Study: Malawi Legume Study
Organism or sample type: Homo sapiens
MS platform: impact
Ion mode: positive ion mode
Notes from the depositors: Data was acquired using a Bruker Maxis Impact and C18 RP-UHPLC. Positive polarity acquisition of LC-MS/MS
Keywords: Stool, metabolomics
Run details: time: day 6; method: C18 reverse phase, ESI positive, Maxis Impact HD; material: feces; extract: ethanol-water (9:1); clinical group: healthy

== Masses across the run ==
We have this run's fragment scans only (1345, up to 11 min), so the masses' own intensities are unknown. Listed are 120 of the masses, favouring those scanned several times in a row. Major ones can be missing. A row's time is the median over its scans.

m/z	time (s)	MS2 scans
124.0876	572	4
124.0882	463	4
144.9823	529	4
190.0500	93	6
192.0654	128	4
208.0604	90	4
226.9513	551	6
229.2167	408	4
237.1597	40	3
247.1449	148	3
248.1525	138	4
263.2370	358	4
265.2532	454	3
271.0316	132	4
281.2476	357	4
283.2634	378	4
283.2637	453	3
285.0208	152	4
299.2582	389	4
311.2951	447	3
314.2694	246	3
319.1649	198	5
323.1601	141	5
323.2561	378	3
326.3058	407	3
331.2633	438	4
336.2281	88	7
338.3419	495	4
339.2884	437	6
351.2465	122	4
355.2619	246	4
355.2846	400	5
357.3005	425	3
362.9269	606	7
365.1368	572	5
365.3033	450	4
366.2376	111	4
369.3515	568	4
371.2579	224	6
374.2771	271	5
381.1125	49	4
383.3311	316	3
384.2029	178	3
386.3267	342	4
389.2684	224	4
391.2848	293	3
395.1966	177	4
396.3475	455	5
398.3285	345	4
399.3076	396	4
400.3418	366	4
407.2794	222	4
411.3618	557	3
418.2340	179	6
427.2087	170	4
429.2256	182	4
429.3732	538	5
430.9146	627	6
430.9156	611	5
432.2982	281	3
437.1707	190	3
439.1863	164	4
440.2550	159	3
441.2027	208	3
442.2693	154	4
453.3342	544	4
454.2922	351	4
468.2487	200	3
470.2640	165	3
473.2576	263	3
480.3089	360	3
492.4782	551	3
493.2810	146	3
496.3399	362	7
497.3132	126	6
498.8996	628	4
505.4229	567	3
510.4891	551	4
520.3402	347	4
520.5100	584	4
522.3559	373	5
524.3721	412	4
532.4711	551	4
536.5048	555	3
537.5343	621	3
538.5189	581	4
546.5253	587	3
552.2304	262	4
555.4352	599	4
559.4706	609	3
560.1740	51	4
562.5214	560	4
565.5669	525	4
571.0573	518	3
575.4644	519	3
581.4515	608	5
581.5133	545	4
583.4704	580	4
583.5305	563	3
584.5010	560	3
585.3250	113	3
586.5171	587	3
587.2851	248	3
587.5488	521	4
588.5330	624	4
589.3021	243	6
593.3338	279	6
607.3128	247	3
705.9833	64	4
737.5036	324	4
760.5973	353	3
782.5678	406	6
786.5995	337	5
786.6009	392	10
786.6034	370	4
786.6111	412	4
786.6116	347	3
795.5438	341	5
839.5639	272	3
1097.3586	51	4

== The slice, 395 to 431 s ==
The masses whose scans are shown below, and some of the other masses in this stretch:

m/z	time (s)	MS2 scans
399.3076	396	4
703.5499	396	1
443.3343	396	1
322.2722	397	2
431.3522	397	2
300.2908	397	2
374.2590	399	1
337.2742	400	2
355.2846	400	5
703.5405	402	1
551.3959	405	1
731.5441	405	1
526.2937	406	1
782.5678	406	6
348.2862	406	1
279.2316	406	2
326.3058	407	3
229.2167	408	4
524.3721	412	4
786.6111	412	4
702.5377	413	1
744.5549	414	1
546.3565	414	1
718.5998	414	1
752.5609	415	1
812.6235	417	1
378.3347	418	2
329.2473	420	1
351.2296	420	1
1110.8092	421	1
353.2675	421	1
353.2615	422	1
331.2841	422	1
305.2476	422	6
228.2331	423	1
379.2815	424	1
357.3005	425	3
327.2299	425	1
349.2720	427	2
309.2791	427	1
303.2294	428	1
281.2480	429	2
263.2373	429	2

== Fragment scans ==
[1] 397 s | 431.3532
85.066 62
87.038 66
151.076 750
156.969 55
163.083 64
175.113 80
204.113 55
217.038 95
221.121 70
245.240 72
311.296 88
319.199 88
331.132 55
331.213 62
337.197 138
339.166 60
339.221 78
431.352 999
Ion formula probably C28H47O3+. This scan alone may not settle the call. (p = 0.87).
Peaks: m/z 431.352 C28H47O3+ (precursor) | m/z 311.296 C20H39O2+ | m/z 175.113 C12H15O+ | m/z 151.076 C9H11O2+ | m/z 85.066 C5H9O+

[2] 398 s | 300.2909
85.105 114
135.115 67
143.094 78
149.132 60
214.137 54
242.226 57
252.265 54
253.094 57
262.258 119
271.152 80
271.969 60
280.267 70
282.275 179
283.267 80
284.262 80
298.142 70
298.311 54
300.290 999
Ion formula C18H38NO2+; adduct and structure open. This scan alone may not settle the call.

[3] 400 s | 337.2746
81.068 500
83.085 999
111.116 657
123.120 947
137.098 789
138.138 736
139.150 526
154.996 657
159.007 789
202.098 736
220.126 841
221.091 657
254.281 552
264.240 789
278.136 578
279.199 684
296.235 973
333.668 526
Ion formula C21H37O3+; adduct and structure open. This scan alone may not settle the call.

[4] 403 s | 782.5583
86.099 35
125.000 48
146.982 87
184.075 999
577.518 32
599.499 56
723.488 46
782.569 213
A weak lead: PC 36:5, C44H78NO8P, [M+H]+. What was isolated is the M+2 isotope of that ion. (p = 0.52)

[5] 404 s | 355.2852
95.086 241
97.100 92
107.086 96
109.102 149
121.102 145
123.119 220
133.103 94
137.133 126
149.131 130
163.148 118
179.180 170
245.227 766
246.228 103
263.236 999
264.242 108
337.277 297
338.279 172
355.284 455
Ion formula C21H39O4+; adduct and structure open. This scan alone may not settle the call.

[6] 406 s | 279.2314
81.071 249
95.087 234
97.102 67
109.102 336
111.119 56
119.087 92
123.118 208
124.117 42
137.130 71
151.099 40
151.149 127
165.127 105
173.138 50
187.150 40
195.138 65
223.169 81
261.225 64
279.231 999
Ion formula C18H31O2+; adduct and structure open. This scan alone may not settle the call.

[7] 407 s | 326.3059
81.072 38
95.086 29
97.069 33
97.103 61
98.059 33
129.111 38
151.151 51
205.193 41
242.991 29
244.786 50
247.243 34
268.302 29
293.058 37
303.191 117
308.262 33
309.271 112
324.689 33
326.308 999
Ion formula probably C20H40NO2+.

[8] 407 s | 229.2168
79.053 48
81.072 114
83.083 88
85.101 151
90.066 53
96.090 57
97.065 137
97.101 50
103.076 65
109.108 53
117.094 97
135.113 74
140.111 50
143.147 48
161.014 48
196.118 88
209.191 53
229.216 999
Ion formula probably C14H29O2+.

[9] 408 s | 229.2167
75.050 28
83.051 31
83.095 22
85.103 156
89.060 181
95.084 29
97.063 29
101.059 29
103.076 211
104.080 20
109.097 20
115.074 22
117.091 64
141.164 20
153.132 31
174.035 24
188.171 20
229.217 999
Ion C14H29O2+, likely [M+H]+ of C14H28O2; structure open. (p = 0.93). Class: Fatty Acyls. This scan alone may not settle the call.
Peaks: m/z 229.217 C14H29O2+ (precursor) | m/z 141.164 C10H21+ (C4H8O2 lost) | m/z 117.091 C6H13O2+ | m/z 103.076 C5H11O2+ | m/z 101.059 C5H9O2+

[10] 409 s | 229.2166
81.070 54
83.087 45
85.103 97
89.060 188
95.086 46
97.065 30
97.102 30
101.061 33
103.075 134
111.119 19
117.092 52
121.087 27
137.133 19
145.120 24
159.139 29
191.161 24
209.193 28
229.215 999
By mass alone: 159.139 C9H19O2+, 117.092 C6H13O2+, 97.102 C7H13+, 89.060 C4H9O2+. Commonly read as 89.060 (polyethylene glycol unit), though other structures fit. Formula: undetermined. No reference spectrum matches.

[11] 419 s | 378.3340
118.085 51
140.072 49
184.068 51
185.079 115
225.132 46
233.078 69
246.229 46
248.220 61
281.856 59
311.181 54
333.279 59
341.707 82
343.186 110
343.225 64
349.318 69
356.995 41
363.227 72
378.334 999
Ion formula C22H45NNaO2+; adduct and structure open. Another ion of the same compound would help confirm this.

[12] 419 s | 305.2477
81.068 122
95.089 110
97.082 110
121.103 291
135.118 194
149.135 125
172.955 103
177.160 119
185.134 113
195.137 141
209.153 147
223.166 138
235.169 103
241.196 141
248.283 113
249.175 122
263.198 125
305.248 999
Ion formula C20H33O2+; adduct and structure open.

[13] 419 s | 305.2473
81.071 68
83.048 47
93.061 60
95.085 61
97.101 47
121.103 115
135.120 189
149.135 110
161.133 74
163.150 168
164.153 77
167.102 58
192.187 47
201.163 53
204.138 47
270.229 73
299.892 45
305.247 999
Ion formula C20H33O2+; adduct and structure open.

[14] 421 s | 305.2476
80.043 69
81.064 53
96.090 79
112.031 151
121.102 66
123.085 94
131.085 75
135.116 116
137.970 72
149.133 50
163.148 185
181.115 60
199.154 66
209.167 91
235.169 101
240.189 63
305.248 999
Ion formula probably C20H33O2+.

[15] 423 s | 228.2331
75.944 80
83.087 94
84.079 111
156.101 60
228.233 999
Ion formula probably C14H30NO+. This scan alone may not settle the call.

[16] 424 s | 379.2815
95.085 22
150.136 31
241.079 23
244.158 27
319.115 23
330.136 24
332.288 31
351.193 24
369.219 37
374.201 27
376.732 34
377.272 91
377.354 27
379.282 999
Ion formula C21H40NaO4+; adduct and structure open. Another ion of the same compound would help confirm this.

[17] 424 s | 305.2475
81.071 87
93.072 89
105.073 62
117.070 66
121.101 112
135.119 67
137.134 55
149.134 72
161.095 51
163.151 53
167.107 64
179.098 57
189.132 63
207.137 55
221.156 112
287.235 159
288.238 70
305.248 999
Ion formula C20H33O2+; adduct and structure open.

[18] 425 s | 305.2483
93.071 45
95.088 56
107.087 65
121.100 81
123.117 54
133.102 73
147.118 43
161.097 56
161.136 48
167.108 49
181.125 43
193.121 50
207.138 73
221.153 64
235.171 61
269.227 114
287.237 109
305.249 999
Ion formula C20H33O2+; adduct and structure open.

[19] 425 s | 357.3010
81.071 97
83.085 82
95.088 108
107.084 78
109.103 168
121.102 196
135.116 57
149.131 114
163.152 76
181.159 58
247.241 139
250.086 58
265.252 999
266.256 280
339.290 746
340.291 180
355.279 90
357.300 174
Ion formula C21H41O4+; adduct and structure open. This scan alone may not settle the call.

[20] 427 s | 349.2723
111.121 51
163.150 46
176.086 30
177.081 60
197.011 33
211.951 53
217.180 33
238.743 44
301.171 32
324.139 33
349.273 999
Ion formula probably C22H37O3+. This scan alone may not settle the call.

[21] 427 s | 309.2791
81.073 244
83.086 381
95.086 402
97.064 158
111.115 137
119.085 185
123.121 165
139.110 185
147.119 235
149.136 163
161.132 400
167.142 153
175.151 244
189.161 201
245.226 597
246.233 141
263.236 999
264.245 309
Ion formula C20H37O2+; adduct and structure open. This scan alone may not settle the call.

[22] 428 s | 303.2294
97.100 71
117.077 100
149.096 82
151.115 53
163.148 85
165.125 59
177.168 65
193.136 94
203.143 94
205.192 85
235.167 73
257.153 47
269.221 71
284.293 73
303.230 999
Ion formula probably C18H32NaO2+. This scan alone may not settle the call.

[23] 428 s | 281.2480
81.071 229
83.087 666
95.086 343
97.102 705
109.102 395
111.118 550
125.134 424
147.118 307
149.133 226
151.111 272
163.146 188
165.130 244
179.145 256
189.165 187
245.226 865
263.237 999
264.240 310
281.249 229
Ion formula C18H33O2+; adduct and structure open. This scan alone may not settle the call. (p = 0.98).
Peaks: m/z 281.249 C18H33O2+ (precursor) | m/z 263.237 C18H31O+ (H2O lost) | m/z 179.145 C12H19O+ | m/z 149.133 C11H17+ | m/z 147.118 C11H15+ | m/z 125.134 C9H17+ | m/z 111.118 C8H15+ | m/z 109.102 C8H13+ | m/z 97.102 C7H13+ | m/z 95.086 C7H11+ | m/z 83.087 C6H11+ | m/z 81.071 C6H9+

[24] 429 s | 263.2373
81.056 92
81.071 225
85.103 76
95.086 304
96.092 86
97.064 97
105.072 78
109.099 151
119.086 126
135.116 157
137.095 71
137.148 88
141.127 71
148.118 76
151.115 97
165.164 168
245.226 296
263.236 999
By mass alone: 165.164 C12H21+, 119.086 C9H11+, 95.086 C7H11+. Formula: undetermined. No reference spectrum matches.

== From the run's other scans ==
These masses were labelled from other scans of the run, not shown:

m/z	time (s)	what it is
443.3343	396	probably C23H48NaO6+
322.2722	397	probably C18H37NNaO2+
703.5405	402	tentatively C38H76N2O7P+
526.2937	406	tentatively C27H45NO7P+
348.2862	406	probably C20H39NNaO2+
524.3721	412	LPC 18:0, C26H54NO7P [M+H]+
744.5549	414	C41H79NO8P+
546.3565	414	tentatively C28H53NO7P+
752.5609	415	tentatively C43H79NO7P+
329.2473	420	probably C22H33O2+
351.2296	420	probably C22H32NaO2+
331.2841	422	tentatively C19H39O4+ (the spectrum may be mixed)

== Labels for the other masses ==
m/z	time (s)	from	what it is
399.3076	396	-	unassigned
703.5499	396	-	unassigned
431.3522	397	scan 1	tentatively C28H47O3+
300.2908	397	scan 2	probably C18H38NO2+
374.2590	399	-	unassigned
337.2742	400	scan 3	probably C21H37O3+
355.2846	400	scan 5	probably C21H39O4+
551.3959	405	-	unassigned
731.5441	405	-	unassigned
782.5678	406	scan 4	perhaps an isotope peak of C44H79NO8P+
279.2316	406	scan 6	probably C18H31O2+
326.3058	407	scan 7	tentatively C20H40NO2+
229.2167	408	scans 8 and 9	probably C14H28O2 [M+H]+
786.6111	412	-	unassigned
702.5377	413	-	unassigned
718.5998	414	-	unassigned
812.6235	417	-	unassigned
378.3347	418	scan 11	probably C22H45NNaO2+
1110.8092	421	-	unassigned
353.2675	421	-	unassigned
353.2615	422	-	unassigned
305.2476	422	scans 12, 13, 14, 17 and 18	probably C20H33O2+
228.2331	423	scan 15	tentatively C14H30NO+
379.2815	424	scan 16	probably C21H40NaO4+
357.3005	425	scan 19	probably C21H41O4+
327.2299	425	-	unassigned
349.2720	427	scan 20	tentatively C22H37O3+
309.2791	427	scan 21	probably C20H37O2+
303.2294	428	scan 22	tentatively C18H32NaO2+
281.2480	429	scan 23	probably C18H33O2+
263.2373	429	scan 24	unassigned